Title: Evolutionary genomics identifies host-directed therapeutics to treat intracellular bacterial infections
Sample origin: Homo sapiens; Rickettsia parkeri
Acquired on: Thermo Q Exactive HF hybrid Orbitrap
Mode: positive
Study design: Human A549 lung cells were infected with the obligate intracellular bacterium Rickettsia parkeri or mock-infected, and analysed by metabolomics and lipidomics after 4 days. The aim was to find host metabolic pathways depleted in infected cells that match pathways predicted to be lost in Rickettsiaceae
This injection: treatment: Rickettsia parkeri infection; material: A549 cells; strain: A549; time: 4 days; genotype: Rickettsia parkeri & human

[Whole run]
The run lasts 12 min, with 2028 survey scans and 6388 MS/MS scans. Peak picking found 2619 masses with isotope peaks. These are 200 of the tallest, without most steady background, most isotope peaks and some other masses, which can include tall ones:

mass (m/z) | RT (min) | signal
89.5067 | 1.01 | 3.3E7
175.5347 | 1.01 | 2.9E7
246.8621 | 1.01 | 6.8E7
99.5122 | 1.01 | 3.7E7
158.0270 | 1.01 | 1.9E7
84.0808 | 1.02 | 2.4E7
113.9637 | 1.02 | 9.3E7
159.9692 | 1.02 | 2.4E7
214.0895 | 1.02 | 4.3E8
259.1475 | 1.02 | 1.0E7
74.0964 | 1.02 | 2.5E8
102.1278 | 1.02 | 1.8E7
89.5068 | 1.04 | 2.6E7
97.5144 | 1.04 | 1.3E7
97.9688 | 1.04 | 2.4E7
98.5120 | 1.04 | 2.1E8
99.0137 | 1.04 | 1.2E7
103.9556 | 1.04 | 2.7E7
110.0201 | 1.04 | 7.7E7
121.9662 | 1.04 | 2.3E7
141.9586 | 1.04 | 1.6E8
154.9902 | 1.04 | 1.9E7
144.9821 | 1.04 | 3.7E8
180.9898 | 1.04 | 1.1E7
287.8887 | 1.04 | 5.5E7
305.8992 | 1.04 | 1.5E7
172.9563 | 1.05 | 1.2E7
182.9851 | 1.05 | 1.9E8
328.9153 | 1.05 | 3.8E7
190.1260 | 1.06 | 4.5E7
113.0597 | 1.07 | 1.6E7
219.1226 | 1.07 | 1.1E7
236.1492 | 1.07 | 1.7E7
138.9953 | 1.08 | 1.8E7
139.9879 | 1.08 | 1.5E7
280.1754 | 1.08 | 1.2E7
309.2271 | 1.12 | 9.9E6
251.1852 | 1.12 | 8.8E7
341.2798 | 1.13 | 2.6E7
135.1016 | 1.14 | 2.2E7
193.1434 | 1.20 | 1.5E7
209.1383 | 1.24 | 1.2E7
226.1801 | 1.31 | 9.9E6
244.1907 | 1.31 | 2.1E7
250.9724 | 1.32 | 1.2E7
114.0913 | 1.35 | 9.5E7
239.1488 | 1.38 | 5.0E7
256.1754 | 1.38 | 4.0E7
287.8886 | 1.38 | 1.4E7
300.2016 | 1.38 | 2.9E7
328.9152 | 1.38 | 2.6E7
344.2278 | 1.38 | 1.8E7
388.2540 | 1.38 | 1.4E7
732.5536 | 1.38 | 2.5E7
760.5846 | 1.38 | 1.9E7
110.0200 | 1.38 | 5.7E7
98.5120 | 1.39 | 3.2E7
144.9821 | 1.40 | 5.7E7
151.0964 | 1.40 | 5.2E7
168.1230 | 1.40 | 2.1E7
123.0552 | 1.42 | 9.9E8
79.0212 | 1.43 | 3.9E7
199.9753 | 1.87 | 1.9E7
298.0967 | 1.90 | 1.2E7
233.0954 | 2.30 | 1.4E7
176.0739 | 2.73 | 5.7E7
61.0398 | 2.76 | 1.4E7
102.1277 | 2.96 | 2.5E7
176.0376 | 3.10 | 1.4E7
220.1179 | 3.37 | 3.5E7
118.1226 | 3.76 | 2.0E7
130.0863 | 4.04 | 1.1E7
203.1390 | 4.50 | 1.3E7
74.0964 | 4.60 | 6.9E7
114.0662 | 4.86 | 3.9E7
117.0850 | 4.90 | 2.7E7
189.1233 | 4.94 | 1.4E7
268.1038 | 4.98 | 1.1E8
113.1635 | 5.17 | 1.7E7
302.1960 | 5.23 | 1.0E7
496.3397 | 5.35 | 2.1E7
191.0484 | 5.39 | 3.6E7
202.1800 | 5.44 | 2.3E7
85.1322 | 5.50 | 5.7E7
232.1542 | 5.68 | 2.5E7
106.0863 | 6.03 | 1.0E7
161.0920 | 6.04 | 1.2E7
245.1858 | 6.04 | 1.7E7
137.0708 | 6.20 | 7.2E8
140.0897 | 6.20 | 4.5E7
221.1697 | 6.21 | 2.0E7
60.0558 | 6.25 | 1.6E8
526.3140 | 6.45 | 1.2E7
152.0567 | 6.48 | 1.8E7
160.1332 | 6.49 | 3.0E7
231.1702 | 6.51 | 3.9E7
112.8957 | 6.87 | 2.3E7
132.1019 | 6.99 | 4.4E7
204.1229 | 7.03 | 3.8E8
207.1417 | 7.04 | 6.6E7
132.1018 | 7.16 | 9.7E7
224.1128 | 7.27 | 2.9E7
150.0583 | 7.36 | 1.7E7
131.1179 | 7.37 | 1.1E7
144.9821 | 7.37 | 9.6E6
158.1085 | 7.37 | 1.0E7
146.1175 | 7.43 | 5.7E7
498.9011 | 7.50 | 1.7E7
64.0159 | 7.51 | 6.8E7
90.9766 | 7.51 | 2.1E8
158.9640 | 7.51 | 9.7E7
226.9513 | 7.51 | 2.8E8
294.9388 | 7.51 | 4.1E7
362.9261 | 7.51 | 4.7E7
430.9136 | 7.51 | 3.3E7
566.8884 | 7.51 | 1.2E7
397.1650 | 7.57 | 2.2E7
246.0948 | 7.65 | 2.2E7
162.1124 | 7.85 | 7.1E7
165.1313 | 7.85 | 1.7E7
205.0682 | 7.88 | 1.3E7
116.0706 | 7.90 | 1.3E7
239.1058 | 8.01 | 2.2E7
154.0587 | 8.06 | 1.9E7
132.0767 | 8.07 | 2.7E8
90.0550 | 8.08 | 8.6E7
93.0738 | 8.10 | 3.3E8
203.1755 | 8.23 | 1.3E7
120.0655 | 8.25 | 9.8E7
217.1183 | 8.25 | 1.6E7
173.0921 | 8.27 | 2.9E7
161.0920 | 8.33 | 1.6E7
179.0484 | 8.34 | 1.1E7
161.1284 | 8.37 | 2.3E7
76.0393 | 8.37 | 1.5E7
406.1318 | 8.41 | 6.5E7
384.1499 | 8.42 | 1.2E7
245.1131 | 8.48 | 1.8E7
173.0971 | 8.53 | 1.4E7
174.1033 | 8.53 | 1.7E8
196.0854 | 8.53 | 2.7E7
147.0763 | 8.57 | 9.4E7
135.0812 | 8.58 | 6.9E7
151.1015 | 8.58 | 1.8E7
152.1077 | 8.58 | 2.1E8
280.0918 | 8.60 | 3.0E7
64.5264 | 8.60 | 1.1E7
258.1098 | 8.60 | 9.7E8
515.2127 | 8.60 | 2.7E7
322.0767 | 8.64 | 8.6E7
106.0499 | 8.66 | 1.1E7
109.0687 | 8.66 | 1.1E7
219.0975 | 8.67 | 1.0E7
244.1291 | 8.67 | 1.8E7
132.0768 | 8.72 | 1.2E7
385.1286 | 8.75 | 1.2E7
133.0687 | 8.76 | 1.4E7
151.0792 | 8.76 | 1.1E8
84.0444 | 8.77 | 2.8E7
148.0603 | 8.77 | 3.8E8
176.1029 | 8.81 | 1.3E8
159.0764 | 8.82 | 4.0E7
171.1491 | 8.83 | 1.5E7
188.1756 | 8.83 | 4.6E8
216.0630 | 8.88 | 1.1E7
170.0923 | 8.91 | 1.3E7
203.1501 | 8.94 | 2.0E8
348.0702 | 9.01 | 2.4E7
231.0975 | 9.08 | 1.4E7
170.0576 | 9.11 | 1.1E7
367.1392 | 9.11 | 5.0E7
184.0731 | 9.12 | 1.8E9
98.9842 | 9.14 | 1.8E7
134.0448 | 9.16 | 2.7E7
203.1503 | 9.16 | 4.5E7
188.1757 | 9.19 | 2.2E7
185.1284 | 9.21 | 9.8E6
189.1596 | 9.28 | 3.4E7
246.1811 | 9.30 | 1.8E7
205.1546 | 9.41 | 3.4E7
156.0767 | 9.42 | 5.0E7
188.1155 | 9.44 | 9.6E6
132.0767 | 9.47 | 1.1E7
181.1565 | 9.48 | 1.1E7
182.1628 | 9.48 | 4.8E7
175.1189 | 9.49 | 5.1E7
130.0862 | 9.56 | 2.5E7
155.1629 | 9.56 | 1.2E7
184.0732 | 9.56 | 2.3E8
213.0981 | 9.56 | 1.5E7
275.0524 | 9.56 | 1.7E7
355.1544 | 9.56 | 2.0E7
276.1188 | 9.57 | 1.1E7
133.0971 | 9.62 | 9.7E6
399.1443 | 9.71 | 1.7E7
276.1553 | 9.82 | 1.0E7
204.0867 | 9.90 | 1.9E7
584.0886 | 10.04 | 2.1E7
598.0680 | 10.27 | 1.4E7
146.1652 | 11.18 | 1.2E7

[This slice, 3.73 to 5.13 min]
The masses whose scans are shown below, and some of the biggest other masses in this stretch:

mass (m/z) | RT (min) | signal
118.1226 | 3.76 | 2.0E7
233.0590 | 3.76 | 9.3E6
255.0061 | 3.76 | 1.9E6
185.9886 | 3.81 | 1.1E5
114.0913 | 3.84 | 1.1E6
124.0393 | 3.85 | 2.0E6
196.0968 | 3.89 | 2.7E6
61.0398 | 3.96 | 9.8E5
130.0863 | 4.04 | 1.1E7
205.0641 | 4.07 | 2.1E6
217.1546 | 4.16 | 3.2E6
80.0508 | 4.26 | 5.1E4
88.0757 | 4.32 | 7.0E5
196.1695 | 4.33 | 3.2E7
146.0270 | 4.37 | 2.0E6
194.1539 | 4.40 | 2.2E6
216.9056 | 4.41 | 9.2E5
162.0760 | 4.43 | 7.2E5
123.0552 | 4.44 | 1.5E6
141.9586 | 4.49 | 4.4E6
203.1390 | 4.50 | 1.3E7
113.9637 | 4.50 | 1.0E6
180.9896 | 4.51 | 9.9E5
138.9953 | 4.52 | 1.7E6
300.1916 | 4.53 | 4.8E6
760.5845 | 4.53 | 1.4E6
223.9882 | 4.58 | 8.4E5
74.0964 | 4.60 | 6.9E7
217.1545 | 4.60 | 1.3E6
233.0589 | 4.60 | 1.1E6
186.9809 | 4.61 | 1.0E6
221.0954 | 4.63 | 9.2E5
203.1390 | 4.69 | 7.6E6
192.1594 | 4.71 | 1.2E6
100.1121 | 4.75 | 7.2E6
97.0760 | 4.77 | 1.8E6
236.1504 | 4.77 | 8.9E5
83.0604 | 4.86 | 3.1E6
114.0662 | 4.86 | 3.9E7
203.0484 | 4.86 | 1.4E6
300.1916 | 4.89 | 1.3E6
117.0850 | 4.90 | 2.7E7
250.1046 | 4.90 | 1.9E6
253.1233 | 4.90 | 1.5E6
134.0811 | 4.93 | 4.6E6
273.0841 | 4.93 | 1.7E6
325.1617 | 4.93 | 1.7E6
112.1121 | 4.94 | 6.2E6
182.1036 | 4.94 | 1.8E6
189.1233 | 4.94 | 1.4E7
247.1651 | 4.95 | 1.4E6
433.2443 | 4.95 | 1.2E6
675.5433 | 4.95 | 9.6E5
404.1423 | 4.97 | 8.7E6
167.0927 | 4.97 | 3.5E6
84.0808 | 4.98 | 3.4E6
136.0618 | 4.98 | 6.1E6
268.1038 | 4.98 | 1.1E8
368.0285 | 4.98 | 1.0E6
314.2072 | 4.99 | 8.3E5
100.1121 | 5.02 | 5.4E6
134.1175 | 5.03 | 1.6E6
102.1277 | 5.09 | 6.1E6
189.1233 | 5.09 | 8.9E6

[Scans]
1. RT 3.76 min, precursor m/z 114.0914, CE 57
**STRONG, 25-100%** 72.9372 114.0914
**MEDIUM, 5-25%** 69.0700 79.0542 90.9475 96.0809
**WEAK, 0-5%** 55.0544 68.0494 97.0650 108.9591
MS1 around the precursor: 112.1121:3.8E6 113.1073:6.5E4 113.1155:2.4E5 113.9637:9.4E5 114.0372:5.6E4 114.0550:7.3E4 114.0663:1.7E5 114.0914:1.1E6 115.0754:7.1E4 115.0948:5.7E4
Mass differences fit CH3NO to 69.0700. C6H12NO+; most likely C6H11NO as [M+H]+. No structure assigned. The spectrum may be mixed.

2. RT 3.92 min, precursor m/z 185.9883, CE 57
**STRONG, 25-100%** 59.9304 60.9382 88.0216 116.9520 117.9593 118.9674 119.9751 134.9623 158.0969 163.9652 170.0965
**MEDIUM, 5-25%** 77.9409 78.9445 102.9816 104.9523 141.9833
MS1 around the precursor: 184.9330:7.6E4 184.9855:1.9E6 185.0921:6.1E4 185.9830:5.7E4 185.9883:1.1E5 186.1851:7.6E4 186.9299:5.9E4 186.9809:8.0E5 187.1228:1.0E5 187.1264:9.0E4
Likely inorganic or metal-containing ion. Estimated probability 0.80. The spectrum may be mixed.

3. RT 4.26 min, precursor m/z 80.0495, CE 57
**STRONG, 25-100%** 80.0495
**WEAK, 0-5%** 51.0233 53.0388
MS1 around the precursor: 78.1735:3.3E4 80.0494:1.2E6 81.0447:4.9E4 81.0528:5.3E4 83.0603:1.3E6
Mass differences fit HCN to 53.0388. Fragments: 53.0388 C4H5+, 51.0233 C4H3+. The ion is C5H6N+. May be an in-source fragment. Estimated probability 0.99.

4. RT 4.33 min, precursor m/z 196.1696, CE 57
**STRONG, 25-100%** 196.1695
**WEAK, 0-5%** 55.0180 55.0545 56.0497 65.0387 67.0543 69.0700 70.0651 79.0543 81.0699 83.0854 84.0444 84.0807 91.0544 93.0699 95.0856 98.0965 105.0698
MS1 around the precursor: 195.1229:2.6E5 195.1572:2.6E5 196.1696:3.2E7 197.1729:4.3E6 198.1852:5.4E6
Assigned ions: 95.0856 C7H11+, 84.0444 C4H6NO+, 81.0699 C6H9+, 79.0543 C6H7+, 67.0543 C5H7+, 55.0545 C4H7+. C12H22NO+; most likely C12H21NO as [M+H]+. No structure assigned. Estimated probability 0.75.
Chance of each structure for C12H21NO [M+H]+:
  5-[(E)-oct-1-enyl]pyrrolidin-2-one, CCCCCCC=CC1CCC(=O)N1, p=17%
  something else, p=83%

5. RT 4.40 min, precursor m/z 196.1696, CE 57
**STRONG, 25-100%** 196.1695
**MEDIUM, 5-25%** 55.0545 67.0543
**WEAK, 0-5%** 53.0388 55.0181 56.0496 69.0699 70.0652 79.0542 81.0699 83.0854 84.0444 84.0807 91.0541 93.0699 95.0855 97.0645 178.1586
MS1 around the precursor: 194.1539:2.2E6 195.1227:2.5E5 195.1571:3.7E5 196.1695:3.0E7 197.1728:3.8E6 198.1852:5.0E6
Fragment formulas: 81.0699 C6H9+, 67.0543 C5H7+, 55.0545 C4H7+. C12H22NO+; most likely C12H21NO as [M+H]+. No structure assigned. Estimated probability 0.75.
Chance of each structure for C12H21NO [M+H]+:
  5-[(E)-oct-1-enyl]pyrrolidin-2-one, CCCCCCC=CC1CCC(=O)N1, p=16%
  something else, p=84%

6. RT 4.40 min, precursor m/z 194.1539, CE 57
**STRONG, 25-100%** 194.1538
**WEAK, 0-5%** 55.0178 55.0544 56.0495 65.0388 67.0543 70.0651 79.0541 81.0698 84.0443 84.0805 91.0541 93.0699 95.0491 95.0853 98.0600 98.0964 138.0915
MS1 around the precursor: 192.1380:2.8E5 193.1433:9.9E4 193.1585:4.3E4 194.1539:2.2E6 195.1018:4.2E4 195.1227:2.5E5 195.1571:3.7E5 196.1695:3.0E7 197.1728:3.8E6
C12H20NO+; most likely C12H19NO as [M+H]+. No structure assigned. Estimated probability 0.86.
Chance of each structure for C12H19NO [M+H]+:
  1-azatricyclo[7.3.1.05,13]tridecan-2-one, O=C1CCC2CCCC3CCCN1C32, p=15%
  4-methyl-9-azatricyclo[7.3.0.03,5]dodecan-8-one, CC1C2CCC(=O)N3CCCC3CC12, p=6%
  C=CCC1CCCC(=O)N2CCCC12, p=5%
  something else, p=74%

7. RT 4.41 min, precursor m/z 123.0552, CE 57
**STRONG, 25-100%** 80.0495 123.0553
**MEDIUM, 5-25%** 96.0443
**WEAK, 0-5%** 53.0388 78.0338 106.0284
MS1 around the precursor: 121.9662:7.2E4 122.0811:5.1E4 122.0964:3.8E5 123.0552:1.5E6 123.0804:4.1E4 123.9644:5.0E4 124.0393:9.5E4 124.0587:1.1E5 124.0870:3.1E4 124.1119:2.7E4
[M+H]+ of Nicotinamide (C6H6N2O); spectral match. NC(=O)c1cccnc1

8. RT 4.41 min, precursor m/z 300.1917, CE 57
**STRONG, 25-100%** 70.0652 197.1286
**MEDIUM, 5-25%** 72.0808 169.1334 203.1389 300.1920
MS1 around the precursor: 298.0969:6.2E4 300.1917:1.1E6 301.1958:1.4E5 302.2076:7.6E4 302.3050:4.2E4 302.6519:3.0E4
C14H26N3O4+; most likely C14H25N3O4 as [M+H]+. No structure assigned. Estimated probability 0.96. Class: Carboxylic acids and derivatives.

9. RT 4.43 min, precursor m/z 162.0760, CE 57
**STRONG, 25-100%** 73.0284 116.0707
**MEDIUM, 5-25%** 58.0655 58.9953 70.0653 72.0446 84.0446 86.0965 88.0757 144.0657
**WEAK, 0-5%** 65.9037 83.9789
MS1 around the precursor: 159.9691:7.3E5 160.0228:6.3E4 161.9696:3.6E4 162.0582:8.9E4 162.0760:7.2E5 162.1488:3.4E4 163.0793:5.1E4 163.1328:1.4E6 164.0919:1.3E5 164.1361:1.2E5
C6H12NO4+; most likely C6H11NO4 as [M+H]+. No structure assigned. Estimated probability 0.96. Class: Carboxylic acids and derivatives.

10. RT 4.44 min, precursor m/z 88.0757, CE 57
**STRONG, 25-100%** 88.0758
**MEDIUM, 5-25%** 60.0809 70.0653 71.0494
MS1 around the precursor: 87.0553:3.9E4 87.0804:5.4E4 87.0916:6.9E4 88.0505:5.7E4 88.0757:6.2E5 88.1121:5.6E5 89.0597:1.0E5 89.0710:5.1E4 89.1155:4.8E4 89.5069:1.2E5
C4H10NO+; most likely C4H9NO as [M+H]+. No structure assigned. Estimated probability 0.92.

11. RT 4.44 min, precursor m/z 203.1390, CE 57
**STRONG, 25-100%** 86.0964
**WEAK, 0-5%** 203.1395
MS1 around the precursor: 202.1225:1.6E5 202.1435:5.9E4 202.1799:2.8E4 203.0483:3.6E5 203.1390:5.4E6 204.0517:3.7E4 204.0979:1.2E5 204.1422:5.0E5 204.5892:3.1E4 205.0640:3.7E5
The ion is C9H19N2O3+. Estimated probability 0.91. Class: Carboxylic acids and derivatives.
Chance of each structure for C9H18N2O3 [M+H]+:
  Leu-ala, CC(C)CC(N)C(=O)NC(C)C(=O)O, p=24%
  Ala-Leu, CC(C)CC(NC(=O)C(C)N)C(=O)O, p=3%
  something else, p=73%

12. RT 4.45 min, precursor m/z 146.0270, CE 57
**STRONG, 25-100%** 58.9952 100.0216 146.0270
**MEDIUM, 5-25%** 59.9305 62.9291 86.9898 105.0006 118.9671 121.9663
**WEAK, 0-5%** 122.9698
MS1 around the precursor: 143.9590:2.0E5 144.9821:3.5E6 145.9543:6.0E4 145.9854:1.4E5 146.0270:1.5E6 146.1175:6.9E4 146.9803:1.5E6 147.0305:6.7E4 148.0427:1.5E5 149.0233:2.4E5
The ion is C5H8NO2S+. Estimated probability 1.00. Class: Carboxylic acids and derivatives.

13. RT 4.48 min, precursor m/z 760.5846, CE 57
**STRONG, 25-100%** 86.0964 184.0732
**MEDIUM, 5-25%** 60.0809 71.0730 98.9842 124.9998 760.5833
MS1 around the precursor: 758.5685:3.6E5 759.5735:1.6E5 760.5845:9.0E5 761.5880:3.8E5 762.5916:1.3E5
Lipid: PC 34:1 (C42H82NO8P, [M+H]+).

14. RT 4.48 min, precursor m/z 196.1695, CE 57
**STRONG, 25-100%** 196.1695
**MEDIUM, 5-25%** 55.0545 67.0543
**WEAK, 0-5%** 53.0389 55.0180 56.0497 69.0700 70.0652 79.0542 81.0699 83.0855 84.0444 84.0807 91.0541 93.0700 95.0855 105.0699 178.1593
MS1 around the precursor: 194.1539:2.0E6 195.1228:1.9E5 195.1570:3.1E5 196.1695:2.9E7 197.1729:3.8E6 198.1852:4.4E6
Fragments: 81.0699 C6H9+, 67.0543 C5H7+, 55.0545 C4H7+. C12H22NO+; most likely C12H21NO as [M+H]+. No structure assigned. Estimated probability 0.75.
Chance of each structure for C12H21NO [M+H]+:
  5-[(E)-oct-1-enyl]pyrrolidin-2-one, CCCCCCC=CC1CCC(=O)N1, p=17%
  something else, p=83%

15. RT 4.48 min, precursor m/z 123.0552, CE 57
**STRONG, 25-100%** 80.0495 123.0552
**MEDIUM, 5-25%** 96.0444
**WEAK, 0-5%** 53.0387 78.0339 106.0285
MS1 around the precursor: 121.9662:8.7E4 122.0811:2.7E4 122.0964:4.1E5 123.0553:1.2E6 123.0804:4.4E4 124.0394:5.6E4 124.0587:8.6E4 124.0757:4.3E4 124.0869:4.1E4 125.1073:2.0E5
Neutral losses: CHN (hydrogen cyanide) to 96.0444, CHNO (isocyanic acid) to 80.0495, CH3NO (formamide (or NH3 + CO)) to 78.0339. Neutral formula C6H6N2O ([M+H]+); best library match Nicotinamide, SMILES NC(=O)c1cccnc1.

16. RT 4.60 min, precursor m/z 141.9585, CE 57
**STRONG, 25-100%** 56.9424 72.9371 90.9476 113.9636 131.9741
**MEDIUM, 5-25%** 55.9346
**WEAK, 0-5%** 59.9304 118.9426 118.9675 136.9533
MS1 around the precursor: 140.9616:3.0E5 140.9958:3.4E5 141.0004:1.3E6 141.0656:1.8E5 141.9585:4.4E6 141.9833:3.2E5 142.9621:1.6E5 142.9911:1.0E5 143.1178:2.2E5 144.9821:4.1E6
Likely inorganic or metal-containing ion. Estimated probability 0.80.

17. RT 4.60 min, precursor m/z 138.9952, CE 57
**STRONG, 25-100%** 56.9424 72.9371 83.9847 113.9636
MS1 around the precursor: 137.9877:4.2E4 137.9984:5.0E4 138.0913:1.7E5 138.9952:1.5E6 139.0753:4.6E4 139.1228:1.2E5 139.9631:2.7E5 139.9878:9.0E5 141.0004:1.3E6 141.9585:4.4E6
Likely inorganic or metal-containing ion. Estimated probability 0.80.

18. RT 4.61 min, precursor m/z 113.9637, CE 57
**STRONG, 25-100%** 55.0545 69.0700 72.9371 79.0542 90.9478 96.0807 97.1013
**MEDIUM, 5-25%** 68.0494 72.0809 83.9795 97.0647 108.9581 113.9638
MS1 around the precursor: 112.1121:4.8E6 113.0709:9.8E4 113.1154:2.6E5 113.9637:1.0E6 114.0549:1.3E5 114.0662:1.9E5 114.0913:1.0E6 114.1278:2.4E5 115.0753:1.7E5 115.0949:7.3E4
Reads as iron adduct ion (FeC2H4NO+). A better scan would help confirm this. Estimated probability 0.95. The spectrum may be mixed.

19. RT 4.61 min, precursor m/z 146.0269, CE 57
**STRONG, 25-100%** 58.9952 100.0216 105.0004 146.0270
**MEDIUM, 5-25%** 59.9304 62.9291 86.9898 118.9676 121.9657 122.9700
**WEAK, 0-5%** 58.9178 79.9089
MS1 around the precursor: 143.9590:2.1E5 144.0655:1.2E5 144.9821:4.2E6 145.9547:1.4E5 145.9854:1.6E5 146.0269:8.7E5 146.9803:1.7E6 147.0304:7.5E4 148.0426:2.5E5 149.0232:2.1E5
Mass differences fit CH2O2 to 100.0216. C5H8NO2S+; most likely C5H7NO2S as [M+H]+. No structure assigned. Estimated probability 0.85.
Chance of each structure for C5H7NO2S [M+H]+:
  2-methyl-4,5-dihydro-1,3-thiazole-4-carboxylic acid, CC1=NC(C(=O)O)CS1, p=39%
  5-methyl-2H-1,3-thiazole-5-carboxylic acid, CC1(C(=O)O)C=NCS1, p=6%
  2-methyl-5H-1,3-thiazole-2-carboxylic acid, CC1(C(=O)O)N=CCS1, p=5%
  3,6-dihydro-2H-1,4-thiazine-3-carboxylic acid, O=C(O)C1CSCC=N1, p=5%
  something else, p=45%

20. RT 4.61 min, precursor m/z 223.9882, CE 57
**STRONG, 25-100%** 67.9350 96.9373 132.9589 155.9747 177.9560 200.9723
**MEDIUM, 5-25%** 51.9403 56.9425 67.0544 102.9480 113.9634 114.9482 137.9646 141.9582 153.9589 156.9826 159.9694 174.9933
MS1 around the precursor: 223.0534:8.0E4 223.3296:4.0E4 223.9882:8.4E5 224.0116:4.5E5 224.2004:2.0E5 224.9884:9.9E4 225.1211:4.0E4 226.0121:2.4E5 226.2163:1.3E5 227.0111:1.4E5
Likely inorganic or metal-containing ion. Estimated probability 0.80.

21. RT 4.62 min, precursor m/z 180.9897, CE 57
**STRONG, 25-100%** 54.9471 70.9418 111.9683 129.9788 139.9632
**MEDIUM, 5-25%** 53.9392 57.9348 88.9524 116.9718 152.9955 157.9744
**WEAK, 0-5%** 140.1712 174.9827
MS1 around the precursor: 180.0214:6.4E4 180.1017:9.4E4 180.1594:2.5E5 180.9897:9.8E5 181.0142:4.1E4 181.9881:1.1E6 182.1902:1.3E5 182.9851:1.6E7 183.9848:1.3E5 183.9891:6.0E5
Likely inorganic or metal-containing ion. Estimated probability 0.80.

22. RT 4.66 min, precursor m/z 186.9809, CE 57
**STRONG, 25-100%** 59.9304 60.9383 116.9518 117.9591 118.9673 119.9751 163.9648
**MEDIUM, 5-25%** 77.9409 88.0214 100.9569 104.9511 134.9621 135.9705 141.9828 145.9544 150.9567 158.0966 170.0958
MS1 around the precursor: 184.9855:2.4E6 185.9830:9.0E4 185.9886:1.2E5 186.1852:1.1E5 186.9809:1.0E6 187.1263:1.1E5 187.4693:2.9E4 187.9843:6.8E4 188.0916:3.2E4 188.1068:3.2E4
Likely inorganic or metal-containing ion. Estimated probability 0.80.

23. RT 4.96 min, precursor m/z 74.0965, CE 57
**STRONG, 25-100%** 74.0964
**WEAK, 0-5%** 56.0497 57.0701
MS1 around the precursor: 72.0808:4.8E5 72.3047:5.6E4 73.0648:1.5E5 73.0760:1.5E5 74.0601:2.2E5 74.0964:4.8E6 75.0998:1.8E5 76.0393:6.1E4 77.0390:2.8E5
Mass differences fit NH3 to 57.0701. Tentative composition C4H12N+. May be an in-source fragment. Estimated probability 0.55.

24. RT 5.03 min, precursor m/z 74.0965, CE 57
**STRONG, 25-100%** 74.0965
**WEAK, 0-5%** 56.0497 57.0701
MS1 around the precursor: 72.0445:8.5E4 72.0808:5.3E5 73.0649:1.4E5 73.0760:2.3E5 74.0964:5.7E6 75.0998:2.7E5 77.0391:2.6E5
Mass differences fit NH3 to 57.0701. The ion is C4H12N+. Estimated probability 1.00. Class: Organonitrogen compounds. May be an in-source fragment.

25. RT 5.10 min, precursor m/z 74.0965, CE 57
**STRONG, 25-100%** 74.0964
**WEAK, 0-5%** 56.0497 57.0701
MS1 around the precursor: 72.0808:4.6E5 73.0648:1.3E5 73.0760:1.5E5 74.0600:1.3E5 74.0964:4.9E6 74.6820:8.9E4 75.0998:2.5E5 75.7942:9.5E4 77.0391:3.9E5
Mass differences fit NH3 to 57.0701. The ion is C4H12N+. May be an in-source fragment. Estimated probability 1.00.

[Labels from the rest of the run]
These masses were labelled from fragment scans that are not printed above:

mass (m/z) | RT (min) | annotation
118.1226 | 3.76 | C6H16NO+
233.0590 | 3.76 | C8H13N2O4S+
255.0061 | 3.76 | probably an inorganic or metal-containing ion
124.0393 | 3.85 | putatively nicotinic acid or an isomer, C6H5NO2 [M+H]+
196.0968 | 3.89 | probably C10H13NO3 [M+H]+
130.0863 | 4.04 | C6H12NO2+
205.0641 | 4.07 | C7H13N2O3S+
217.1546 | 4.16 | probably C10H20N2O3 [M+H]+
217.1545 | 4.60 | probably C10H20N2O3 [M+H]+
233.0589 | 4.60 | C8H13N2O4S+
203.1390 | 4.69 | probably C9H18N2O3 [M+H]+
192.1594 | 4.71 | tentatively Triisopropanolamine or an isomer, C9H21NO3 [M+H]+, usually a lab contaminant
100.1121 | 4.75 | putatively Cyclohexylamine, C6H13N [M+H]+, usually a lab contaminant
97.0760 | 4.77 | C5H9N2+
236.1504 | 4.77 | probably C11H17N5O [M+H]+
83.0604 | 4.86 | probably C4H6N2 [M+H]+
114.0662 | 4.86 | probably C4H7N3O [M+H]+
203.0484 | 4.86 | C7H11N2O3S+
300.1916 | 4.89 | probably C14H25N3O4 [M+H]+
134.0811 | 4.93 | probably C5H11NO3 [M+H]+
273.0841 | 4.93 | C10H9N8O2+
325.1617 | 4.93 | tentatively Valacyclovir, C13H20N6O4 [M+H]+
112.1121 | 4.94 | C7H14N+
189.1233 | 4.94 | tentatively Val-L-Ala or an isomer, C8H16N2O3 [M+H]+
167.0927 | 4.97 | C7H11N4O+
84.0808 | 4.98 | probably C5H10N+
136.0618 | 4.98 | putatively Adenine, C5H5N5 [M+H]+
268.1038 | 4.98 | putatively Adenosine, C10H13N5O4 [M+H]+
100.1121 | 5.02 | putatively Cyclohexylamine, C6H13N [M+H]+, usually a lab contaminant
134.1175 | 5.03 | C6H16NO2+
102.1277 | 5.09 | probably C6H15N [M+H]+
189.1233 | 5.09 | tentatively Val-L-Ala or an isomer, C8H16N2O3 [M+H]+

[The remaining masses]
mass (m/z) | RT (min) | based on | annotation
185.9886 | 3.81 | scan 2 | probably an inorganic or metal-containing ion
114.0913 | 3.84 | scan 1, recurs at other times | probably C6H11NO [M+H]+ (the spectrum may be mixed) (perhaps background, or a peak's tail)
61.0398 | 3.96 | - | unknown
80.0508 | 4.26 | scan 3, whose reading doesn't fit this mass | unknown
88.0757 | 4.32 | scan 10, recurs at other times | probably C4H9NO [M+H]+ (perhaps background, or a peak's tail)
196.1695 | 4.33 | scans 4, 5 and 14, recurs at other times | probably C12H21NO [M+H]+ (perhaps background, or a peak's tail)
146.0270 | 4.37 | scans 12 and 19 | probably C5H7NO2S [M+H]+
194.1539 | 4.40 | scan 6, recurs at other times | probably C12H19NO [M+H]+ (perhaps background, or a peak's tail)
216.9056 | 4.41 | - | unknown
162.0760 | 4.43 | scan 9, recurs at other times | probably C6H11NO4 [M+H]+ (perhaps background, or a peak's tail)
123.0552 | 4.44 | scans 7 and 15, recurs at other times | putatively Nicotinamide, C6H6N2O [M+H]+ (perhaps background, or a peak's tail)
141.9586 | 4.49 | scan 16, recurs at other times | probably an inorganic or metal-containing ion (perhaps background, or a peak's tail)
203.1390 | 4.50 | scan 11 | C9H19N2O3+
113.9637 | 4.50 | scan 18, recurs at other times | probably an iron adduct ion (perhaps background, or a peak's tail)
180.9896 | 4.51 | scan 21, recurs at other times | probably an inorganic or metal-containing ion (perhaps background, or a peak's tail)
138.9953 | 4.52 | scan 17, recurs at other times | probably an inorganic or metal-containing ion (perhaps background, or a peak's tail)
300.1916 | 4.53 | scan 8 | probably C14H25N3O4 [M+H]+
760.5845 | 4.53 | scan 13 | PC 34:1, C42H82NO8P [M+H]+
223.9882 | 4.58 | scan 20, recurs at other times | probably an inorganic or metal-containing ion (perhaps background, or a peak's tail)
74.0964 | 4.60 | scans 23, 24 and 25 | tentatively C4H12N+
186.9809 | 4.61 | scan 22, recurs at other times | probably an inorganic or metal-containing ion (perhaps background, or a peak's tail)
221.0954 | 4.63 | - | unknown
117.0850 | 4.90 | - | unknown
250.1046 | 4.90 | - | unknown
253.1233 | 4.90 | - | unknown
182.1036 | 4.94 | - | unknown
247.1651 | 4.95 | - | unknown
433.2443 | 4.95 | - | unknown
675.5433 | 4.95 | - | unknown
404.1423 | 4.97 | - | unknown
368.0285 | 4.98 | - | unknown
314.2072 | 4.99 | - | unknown